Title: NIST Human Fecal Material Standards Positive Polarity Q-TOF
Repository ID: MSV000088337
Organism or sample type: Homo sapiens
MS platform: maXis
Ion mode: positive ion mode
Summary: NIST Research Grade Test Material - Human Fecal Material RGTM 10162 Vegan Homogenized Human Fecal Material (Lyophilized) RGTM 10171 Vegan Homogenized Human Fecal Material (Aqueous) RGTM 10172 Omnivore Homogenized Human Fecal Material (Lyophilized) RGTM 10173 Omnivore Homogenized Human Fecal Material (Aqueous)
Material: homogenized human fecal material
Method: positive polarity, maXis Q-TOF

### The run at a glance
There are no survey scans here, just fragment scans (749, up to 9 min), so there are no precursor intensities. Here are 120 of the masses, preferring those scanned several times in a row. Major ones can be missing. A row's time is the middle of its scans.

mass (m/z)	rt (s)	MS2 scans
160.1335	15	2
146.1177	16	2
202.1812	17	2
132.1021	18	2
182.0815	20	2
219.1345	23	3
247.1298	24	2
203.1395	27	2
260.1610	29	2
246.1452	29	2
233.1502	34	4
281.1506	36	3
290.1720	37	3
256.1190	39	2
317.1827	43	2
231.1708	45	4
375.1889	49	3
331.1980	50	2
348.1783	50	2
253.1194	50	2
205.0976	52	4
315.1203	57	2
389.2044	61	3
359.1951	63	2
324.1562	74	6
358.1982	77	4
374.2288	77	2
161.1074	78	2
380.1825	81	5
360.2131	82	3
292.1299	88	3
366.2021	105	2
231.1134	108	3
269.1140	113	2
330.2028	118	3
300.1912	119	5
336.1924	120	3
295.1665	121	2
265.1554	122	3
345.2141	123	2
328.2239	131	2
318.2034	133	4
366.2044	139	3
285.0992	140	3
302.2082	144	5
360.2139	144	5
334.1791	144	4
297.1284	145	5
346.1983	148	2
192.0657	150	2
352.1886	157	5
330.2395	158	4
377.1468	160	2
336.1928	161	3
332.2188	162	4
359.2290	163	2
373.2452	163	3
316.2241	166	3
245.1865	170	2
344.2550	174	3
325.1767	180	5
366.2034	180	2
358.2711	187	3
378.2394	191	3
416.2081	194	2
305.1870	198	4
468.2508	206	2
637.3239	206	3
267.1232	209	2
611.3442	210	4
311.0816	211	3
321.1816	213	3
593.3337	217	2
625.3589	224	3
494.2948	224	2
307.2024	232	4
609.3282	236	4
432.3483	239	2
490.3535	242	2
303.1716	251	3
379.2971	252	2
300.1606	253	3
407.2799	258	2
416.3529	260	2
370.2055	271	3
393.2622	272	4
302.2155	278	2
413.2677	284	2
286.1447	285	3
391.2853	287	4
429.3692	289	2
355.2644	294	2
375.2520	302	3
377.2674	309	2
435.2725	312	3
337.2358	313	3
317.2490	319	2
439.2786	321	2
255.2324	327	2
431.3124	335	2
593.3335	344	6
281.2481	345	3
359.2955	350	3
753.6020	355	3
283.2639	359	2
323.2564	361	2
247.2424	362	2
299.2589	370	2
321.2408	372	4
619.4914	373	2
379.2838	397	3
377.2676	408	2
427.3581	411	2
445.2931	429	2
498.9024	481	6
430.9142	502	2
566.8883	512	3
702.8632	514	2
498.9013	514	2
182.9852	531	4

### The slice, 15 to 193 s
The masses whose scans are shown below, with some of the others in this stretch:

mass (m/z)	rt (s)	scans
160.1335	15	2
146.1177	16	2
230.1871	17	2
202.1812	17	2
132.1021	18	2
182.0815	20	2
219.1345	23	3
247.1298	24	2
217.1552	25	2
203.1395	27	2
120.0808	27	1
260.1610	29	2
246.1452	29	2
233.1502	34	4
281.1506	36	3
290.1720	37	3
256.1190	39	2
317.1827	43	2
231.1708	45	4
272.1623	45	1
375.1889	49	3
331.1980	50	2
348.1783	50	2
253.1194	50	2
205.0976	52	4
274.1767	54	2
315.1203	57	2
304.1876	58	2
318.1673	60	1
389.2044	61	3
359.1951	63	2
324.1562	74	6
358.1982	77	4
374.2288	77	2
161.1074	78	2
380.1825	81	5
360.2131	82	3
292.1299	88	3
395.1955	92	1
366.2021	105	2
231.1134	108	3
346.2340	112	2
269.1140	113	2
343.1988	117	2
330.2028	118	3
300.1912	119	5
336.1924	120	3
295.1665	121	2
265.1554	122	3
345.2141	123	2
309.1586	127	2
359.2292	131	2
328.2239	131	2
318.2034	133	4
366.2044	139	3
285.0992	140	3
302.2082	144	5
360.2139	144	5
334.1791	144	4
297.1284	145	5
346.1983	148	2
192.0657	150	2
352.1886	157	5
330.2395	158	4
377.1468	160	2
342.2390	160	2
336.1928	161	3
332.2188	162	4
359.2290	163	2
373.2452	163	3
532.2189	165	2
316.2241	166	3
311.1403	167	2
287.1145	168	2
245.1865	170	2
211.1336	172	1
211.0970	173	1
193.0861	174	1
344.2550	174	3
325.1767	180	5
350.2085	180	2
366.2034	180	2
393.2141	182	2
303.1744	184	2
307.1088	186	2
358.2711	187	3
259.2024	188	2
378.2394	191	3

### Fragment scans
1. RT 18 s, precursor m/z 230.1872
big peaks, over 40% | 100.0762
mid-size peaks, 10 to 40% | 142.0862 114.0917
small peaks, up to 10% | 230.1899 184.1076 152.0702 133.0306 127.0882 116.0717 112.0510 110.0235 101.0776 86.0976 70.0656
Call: Tentative composition C11H24N3O2+.

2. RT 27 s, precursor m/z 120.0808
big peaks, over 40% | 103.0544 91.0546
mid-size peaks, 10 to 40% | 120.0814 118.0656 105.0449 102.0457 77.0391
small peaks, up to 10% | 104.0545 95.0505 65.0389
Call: Composition C8H10N+; not identified further.

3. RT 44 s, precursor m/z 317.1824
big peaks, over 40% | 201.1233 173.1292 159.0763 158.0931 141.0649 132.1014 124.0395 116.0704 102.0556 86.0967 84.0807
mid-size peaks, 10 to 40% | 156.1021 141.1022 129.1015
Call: Likely formula C13H24N4O5 ([M+H]+, ion C13H25N4O5+).

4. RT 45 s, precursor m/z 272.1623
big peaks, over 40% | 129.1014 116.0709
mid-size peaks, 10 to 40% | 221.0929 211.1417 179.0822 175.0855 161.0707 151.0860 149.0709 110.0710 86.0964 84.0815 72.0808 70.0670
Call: By mass alone: 116.0709 C5H10NO2+, 110.0710 C5H8N3+, 86.0964 C5H12N+, 84.0815 C5H10N+, 72.0808 C4H10N+. Commonly read as 110.0710 (histidine immonium), 86.0964 (leucine or isoleucine immonium), 84.0815 (lysine or pipecolate immonium), though other structures fit. No confident formula. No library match.

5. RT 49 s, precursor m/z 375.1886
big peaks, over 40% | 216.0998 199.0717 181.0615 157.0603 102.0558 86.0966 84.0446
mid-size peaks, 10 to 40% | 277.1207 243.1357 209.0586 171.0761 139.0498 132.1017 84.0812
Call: Likely formula C15H26N4O7 ([M+H]+, ion C15H27N4O7+).
Structure candidates for C15H26N4O7 [M+H]+, most likely first:
Glu-Asn-Leu, CC(C)CC(NC(=O)C(CC(N)=O)NC(=O)C(N)CCC(=O)O)C(=O)O: 8%
Asn-Glu-Ile, CCC(C)C(NC(=O)C(CCC(=O)O)NC(=O)C(N)CC(N)=O)C(=O)O: 7%
something else: 85%

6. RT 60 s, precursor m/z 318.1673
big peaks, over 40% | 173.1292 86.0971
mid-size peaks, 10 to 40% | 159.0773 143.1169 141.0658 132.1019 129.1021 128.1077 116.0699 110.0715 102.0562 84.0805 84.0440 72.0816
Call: Likely formula C13H23N3O6 ([M+H]+, ion C13H24N3O6+). This scan alone may not settle the call.

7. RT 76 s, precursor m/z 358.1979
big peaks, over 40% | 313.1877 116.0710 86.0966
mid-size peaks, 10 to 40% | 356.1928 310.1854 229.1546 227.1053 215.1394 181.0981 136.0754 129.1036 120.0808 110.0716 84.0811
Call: Likely formula C16H27N3O6 ([M+H]+, ion C16H28N3O6+).

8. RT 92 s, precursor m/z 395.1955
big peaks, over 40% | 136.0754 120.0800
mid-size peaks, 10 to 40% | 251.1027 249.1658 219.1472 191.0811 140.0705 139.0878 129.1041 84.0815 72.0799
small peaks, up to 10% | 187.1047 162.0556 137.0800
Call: By mass alone: 84.0815 C5H10N+, 72.0799 C4H10N+. Commonly read as 84.0815 (lysine or pipecolate immonium), though other structures fit. No confident formula. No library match.

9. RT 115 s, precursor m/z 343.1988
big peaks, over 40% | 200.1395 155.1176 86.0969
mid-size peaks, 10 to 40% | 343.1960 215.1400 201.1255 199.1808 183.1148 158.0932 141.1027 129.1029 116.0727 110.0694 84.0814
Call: Likely formula C15H26N4O5 ([M+H]+, ion C15H27N4O5+). Class: Carboxylic acids and derivatives.
Structure candidates for C15H26N4O5 [M+H]+, most likely first:
Asn-Ile-Pro, CCC(C)C(NC(=O)C(N)CC(N)=O)C(=O)N1CCCC1C(=O)O: 14%
Asn-Leu-Pro, CC(C)CC(NC(=O)C(N)CC(N)=O)C(=O)N1CCCC1C(=O)O: 4%
something else: 82%

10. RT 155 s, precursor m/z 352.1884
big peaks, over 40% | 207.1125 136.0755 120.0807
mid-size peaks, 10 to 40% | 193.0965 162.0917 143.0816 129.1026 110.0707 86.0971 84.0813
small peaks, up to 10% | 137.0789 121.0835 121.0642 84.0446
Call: Likely formula C17H25N3O5 ([M+H]+, ion C17H26N3O5+).

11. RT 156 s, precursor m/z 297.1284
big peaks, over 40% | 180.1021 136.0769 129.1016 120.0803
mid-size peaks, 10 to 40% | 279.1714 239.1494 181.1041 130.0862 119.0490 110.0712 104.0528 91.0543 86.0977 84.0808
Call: Tentatively H-Phe-Met-OH, CSCCC(NC(=O)C(N)Cc1ccccc1)C(=O)O or a related isomer (C14H20N2O3S, [M+H]+). This scan alone may not settle the call.

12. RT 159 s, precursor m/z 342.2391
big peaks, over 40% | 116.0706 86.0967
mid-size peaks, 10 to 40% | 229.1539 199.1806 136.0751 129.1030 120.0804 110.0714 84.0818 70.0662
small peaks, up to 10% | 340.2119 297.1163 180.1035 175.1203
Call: Likely formula C17H31N3O4 ([M+H]+, ion C17H32N3O4+). This scan alone may not settle the call.

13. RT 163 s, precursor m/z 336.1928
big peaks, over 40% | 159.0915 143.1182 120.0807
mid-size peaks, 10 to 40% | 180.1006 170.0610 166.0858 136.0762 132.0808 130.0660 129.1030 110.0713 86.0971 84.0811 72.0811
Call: Assigned ions: 159.0915 C10H11N2+, 143.1182 C7H15N2O+, 129.1030 C6H13N2O+. Likely formula C17H25N3O4 ([M+H]+, ion C17H26N3O4+).
Structure candidates for C17H25N3O4 [M+H]+, most likely first:
Gly-Leu-Phe, CC(C)CC(NC(=O)CN)C(=O)NC(Cc1ccccc1)C(=O)O: 14%
Ala-Val-Phe, CC(N)C(=O)NC(C(=O)NC(Cc1ccccc1)C(=O)O)C(C)C: 6%
Val-Ala-Phe, CC(NC(=O)C(N)C(C)C)C(=O)NC(Cc1ccccc1)C(=O)O: 6%
Leu-Gly-Phe, CC(C)CC(N)C(=O)NCC(=O)NC(Cc1ccccc1)C(=O)O: 3%
something else: 71%

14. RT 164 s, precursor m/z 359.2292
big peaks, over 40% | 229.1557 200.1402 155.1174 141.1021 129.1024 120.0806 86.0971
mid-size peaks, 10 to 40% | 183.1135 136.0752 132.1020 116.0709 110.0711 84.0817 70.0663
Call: Fragment formulas: 200.1402 C9H18N3O2+, 155.1174 C8H15N2O+, 86.0971 C5H12N+. Tentative composition C16H31N4O5+.

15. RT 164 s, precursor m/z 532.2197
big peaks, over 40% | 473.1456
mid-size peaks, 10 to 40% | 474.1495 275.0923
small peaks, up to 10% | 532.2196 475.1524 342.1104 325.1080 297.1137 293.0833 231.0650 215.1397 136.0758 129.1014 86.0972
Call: Neutral losses: C3H9N to 473.1456. By mass alone: 86.0972 C5H12N+. No confident formula. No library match.

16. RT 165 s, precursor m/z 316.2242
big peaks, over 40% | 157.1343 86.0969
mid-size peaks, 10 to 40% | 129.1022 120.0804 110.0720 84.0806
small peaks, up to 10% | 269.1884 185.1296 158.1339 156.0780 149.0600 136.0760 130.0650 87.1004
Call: Tentatively Ala-Leu-Ile, CCC(C)C(NC(=O)C(CC(C)C)NC(=O)C(C)N)C(=O)O or a related isomer (C15H29N3O4, [M+H]+).

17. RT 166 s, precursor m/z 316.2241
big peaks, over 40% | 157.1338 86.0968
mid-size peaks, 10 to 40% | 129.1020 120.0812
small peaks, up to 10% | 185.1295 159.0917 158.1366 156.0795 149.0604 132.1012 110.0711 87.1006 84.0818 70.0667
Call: Tentatively Ala-Leu-Ile, CCC(C)C(NC(=O)C(CC(C)C)NC(=O)C(C)N)C(=O)O or a related isomer (C15H29N3O4, [M+H]+).

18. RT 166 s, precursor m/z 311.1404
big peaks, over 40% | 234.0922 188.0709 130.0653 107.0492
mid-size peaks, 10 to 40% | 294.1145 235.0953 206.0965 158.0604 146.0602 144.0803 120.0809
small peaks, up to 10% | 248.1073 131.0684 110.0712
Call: Neutral losses: NH3 to 294.1145. Tentatively O=C(O)C(Cc1c[nH]c2ccccc12)NCc1ccc(O)cc1 or a related isomer (C18H18N2O3, [M+H]+).
Structure candidates for C18H18N2O3 [M+H]+, most likely first:
O=C(O)C(Cc1c[nH]c2ccccc12)NCc1ccc(O)cc1: 28%
O=C(O)C(Cc1c[nH]c2ccccc12)NCc1ccccc1O: 4%
something else: 68%

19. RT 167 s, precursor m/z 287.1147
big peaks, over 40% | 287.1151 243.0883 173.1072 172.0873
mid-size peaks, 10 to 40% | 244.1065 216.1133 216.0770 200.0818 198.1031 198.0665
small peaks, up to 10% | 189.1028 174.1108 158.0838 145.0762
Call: Assigned product ions: 243.0883 C12H11N4O2+, 198.0665 C11H8N3O+, 173.1072 C11H13N2+, 172.0873 C10H10N3+. Likely 10-(2-hydroxyethyl)-7,8-dimethylbenzo[g]pteridine-2,4-dione, Cc1cc2nc3c(=O)[nH]c(=O)nc-3n(CCO)c2cc1C (C14H14N4O3, [M+H]+). Class: Pteridines and derivatives.
Structure candidates for C14H14N4O3 [M+H]+, most likely first:
10-(2-hydroxyethyl)-7,8-dimethylbenzo[g]pteridine-2,4-dione, Cc1cc2nc3c(=O)[nH]c(=O)nc-3n(CCO)c2cc1C: 77%
something else: 23%

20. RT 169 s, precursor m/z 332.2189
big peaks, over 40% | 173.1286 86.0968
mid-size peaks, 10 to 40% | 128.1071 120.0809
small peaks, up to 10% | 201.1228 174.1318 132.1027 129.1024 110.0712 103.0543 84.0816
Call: Assigned ions: 173.1286 C8H17N2O2+, 86.0968 C5H12N+. Likely formula C15H29N3O5 ([M+H]+, ion C15H30N3O5+).
Structure candidates for C15H29N3O5 [M+H]+, most likely first:
Ser-Ile-Ile, CCC(C)C(NC(=O)C(NC(=O)C(N)CO)C(C)CC)C(=O)O: 16%
Ser-Ile-Leu, CCC(C)C(NC(=O)C(N)CO)C(=O)NC(CC(C)C)C(=O)O: 10%
Ser-Leu-Leu, CC(C)CC(NC(=O)C(CC(C)C)NC(=O)C(N)CO)C(=O)O: 4%
Ser-Leu-Ile, CCC(C)C(NC(=O)C(CC(C)C)NC(=O)C(N)CO)C(=O)O: 4%
something else: 66%

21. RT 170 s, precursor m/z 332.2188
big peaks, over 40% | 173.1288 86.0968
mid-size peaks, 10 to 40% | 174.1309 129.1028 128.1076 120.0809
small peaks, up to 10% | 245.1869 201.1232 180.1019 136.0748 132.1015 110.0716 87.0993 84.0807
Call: Fragment formulas: 173.1288 C8H17N2O2+, 128.1076 C7H14NO+, 86.0968 C5H12N+. Likely formula C15H29N3O5 ([M+H]+, ion C15H30N3O5+). Class: Carboxylic acids and derivatives.
Structure candidates for C15H29N3O5 [M+H]+, most likely first:
Ser-Ile-Ile, CCC(C)C(NC(=O)C(NC(=O)C(N)CO)C(C)CC)C(=O)O: 16%
Ser-Ile-Leu, CCC(C)C(NC(=O)C(N)CO)C(=O)NC(CC(C)C)C(=O)O: 10%
Ser-Leu-Leu, CC(C)CC(NC(=O)C(CC(C)C)NC(=O)C(N)CO)C(=O)O: 4%
Ser-Leu-Ile, CCC(C)C(NC(=O)C(CC(C)C)NC(=O)C(N)CO)C(=O)O: 4%
something else: 66%

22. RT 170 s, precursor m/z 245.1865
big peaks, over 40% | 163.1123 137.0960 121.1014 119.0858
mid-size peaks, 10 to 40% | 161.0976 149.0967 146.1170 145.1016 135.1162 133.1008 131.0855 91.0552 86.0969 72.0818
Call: Likely formula C12H24N2O3 ([M+H]+, ion C12H25N2O3+). Class: Carboxylic acids and derivatives. This scan alone may not settle the call.

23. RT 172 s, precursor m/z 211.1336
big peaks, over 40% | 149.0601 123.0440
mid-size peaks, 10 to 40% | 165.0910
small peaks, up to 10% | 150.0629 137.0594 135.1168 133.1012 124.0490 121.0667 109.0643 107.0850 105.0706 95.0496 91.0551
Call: Likely formula C12H18O3 ([M+H]+, ion C12H19O3+).

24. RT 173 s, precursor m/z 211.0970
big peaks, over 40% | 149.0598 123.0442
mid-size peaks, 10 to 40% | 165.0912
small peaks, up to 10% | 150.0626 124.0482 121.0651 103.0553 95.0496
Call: Neutral losses: CH2O2 to 165.0912. [M+H]+ of C11H14O4; best candidate, uncertain: O=C(O)CCCCc1cc(O)cc(O)c1.
Structure candidates for C11H14O4 [M+H]+, most likely first:
O=C(O)CCCCc1cc(O)cc(O)c1: 59%
5-34DiHydroxyPhenylValeric acid, O=C(O)CCCCc1ccc(O)c(O)c1: 6%
something else: 35%

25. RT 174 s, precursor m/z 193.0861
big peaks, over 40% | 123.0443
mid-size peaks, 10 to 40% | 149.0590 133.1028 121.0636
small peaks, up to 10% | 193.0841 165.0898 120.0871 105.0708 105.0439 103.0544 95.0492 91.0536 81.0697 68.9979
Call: Appears at about the same time as scan 24, and together they fit one molecule, C11H14O4, as [M+H]+ there and [M+H-H2O]+ here. The ion is then C11H13O3+.

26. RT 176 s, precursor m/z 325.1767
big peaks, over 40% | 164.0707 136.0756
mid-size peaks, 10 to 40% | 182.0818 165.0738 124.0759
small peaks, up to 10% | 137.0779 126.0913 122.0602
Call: Tentative composition C16H25N2O5+. This spectrum alone may not be enough to confirm it.

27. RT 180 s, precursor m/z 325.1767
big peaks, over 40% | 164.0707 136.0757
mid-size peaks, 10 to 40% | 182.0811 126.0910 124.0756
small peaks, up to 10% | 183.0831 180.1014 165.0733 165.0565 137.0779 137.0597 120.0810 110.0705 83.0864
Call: Tentative composition C16H25N2O5+. This spectrum alone may not be enough to confirm it.

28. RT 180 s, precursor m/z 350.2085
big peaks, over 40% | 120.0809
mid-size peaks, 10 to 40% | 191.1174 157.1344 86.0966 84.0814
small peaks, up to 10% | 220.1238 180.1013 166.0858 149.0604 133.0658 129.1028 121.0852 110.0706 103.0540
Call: Assigned ions: 191.1174 C11H15N2O+, 157.1344 C8H17N2O+, 86.0966 C5H12N+, 84.0814 C5H10N+. Likely formula C18H27N3O4 ([M+H]+, ion C18H28N3O4+).
Structure candidates for C18H27N3O4 [M+H]+, most likely first:
Phe-Ala-Ile, CCC(C)C(NC(=O)C(C)NC(=O)C(N)Cc1ccccc1)C(=O)O: 10%
Ala-Phe-Leu, CC(C)CC(NC(=O)C(Cc1ccccc1)NC(=O)C(C)N)C(=O)O: 5%
something else: 85%

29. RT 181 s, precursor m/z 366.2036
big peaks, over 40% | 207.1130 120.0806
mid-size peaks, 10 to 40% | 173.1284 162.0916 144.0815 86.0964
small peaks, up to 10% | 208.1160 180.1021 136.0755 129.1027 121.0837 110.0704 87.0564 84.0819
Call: Likely formula C18H27N3O5 ([M+H]+, ion C18H28N3O5+). Class: Polypeptides.
Structure candidates for C18H27N3O5 [M+H]+, most likely first:
Ser-Phe-Leu, CC(C)CC(NC(=O)C(Cc1ccccc1)NC(=O)C(N)CO)C(=O)O: 23%
Ser-Phe-Ile, CCC(C)C(NC(=O)C(Cc1ccccc1)NC(=O)C(N)CO)C(=O)O: 15%
something else: 62%

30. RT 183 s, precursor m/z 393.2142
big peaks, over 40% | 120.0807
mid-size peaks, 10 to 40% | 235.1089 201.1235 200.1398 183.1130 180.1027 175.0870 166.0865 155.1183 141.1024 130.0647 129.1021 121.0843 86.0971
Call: Fragments: 235.1089 C12H15N2O3+, 200.1398 C9H18N3O2+, 155.1183 C8H15N2O+, 86.0971 C5H12N+. Tentatively Leu-Asn-Phe, CC(C)CC(N)C(=O)NC(CC(N)=O)C(=O)NC(Cc1ccccc1)C(=O)O or a related isomer (C19H28N4O5, [M+H]+). Class: Polypeptides.

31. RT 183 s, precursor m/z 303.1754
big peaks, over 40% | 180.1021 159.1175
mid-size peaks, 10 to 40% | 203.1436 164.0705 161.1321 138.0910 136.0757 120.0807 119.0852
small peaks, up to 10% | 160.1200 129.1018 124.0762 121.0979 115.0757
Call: By mass alone: 161.1321 C12H17+, 159.1175 C12H15+, 124.0762 C7H10NO+, 119.0852 C9H11+, 115.0757 C6H11O2+. Candidate ion formulas, none certain: C14H27N2O3S+, score 0.16. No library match.

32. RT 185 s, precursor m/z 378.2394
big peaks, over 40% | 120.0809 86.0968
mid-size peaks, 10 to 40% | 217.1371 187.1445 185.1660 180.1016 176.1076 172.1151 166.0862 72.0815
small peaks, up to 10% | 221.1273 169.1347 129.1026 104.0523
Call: Tentatively Val-Leu-Phe, CC(C)CC(NC(=O)C(N)C(C)C)C(=O)NC(Cc1ccccc1)C(=O)O or a related isomer (C20H31N3O4, [M+H]+).

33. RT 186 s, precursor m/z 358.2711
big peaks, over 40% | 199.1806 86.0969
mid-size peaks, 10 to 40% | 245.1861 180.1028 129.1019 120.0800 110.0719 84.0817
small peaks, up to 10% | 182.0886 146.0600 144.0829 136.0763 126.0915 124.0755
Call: Likely formula C18H35N3O4 ([M+H]+, ion C18H36N3O4+).
Structure candidates for C18H35N3O4 [M+H]+, most likely first:
Leu-leu-leu, CC(C)CC(N)C(=O)NC(CC(C)C)C(=O)NC(CC(C)C)C(=O)O: 13%
Leu-Leu-Ile, CCC(C)C(NC(=O)C(CC(C)C)NC(=O)C(N)CC(C)C)C(=O)O: 4%
Ile-Ile-Ile, CCC(C)C(N)C(=O)NC(C(=O)NC(C(=O)O)C(C)CC)C(C)CC: 3%
something else: 80%

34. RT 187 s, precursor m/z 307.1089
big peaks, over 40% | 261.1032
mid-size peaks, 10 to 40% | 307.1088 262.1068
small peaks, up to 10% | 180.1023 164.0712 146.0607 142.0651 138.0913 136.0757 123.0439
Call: Neutral losses: CH2O2 to 261.1032. Likely formula C18H14N2O3 ([M+H]+, ion C18H15N2O3+).

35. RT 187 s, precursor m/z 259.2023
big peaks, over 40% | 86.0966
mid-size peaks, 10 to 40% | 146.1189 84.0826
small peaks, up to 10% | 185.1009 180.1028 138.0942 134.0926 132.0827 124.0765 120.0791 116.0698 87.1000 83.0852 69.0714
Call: Likely formula C13H26N2O3 ([M+H]+, ion C13H27N2O3+). Class: Carboxylic acids and derivatives. This scan alone may not settle the call.

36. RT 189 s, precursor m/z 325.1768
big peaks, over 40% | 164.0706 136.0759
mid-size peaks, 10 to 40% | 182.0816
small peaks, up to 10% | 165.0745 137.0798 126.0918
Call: Tentative composition C16H25N2O5+. This spectrum alone may not be enough to confirm it.

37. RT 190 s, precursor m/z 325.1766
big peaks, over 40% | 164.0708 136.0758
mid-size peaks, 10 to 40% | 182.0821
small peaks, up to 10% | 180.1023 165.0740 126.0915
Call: Tentative composition C16H25N2O5+. This spectrum alone may not be enough to confirm it.

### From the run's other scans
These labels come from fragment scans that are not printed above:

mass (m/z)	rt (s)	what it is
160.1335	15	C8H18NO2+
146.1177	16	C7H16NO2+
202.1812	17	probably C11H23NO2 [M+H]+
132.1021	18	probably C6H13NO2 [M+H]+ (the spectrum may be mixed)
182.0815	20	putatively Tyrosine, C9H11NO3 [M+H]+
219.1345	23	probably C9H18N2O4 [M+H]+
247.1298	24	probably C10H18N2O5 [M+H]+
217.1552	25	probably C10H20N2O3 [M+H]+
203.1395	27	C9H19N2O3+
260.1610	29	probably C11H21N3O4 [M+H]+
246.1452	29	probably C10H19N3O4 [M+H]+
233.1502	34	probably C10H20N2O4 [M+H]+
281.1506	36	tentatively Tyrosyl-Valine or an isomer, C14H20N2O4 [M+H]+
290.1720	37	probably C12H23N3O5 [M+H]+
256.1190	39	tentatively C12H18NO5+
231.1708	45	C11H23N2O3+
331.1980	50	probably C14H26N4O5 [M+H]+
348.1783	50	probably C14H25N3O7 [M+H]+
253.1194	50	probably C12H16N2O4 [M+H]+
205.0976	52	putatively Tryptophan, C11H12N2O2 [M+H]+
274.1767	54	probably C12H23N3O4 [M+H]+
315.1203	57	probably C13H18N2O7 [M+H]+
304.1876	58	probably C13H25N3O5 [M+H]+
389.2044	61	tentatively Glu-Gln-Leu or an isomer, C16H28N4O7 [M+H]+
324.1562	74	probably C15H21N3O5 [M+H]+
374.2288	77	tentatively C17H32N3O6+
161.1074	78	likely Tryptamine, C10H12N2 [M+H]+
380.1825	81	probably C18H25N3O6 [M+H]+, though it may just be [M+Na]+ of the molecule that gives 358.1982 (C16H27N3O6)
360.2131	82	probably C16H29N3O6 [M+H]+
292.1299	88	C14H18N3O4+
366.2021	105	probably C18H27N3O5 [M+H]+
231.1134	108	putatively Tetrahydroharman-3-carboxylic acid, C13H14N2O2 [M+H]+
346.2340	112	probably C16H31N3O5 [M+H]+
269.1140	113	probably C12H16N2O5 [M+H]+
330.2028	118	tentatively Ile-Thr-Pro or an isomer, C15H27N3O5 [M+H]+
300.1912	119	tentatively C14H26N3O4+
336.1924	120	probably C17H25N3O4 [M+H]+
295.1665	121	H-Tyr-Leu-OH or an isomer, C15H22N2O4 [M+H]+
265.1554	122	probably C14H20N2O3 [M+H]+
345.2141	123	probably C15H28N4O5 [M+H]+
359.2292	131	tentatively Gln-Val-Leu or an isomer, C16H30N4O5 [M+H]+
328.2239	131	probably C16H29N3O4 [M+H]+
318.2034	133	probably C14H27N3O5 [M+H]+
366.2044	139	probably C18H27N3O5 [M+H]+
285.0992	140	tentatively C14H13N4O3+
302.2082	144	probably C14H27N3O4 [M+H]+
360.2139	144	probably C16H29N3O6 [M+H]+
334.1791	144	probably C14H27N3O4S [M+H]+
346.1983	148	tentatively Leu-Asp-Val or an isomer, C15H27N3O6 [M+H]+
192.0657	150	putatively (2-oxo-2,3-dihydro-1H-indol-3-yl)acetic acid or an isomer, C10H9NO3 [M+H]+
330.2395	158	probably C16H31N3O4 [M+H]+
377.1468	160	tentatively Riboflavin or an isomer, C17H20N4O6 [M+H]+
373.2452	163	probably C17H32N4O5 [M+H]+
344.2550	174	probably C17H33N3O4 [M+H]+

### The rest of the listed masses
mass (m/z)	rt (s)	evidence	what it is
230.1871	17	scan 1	tentatively C11H24N3O2+
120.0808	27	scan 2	C8H10N+
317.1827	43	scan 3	probably C13H24N4O5 [M+H]+
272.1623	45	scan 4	unassigned
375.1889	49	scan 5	probably C15H26N4O7 [M+H]+
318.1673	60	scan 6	probably C13H23N3O6 [M+H]+
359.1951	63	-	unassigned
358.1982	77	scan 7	probably C16H27N3O6 [M+H]+
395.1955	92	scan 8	unassigned
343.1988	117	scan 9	probably C15H26N4O5 [M+H]+
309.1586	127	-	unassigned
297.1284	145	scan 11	tentatively H-Phe-Met-OH or an isomer, C14H20N2O3S [M+H]+
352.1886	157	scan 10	probably C17H25N3O5 [M+H]+
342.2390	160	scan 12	probably C17H31N3O4 [M+H]+
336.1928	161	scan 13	probably C17H25N3O4 [M+H]+
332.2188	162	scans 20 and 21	probably C15H29N3O5 [M+H]+
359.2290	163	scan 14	tentatively C16H31N4O5+
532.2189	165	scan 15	unassigned
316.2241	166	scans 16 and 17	tentatively Ala-Leu-Ile or an isomer, C15H29N3O4 [M+H]+
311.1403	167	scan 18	tentatively O=C(O)C(Cc1c[nH]c2ccccc12)NCc1ccc(O)cc1 or an isomer, C18H18N2O3 [M+H]+
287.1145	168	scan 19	likely 10-(2-hydroxyethyl)-7,8-dimethylbenzo[g]pteridine-2,4-dione, C14H14N4O3 [M+H]+
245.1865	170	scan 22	probably C12H24N2O3 [M+H]+
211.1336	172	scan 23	probably C12H18O3 [M+H]+
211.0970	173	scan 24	tentatively O=C(O)CCCCc1cc(O)cc(O)c1, C11H14O4 [M+H]+
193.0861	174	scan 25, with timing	probably [M+H-H2O]+ of the molecule that gives 211.0970 (tentatively O=C(O)CCCCc1cc(O)cc(O)c1)
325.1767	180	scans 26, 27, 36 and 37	tentatively C16H25N2O5+
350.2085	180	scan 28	probably C18H27N3O4 [M+H]+
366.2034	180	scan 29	probably C18H27N3O5 [M+H]+
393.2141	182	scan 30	tentatively Leu-Asn-Phe or an isomer, C19H28N4O5 [M+H]+
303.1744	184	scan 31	unassigned
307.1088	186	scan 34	probably C18H14N2O3 [M+H]+
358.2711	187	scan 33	probably C18H35N3O4 [M+H]+
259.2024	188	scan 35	probably C13H26N2O3 [M+H]+
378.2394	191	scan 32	tentatively Val-Leu-Phe or an isomer, C20H31N3O4 [M+H]+

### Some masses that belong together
- At 173 s, 2 masses probably come from one molecule, tentatively O=C(O)CCCCc1cc(O)cc(O)c1 (C11H14O4): 211.0970 [M+H]+ and 193.0861 [M+H-H2O]+.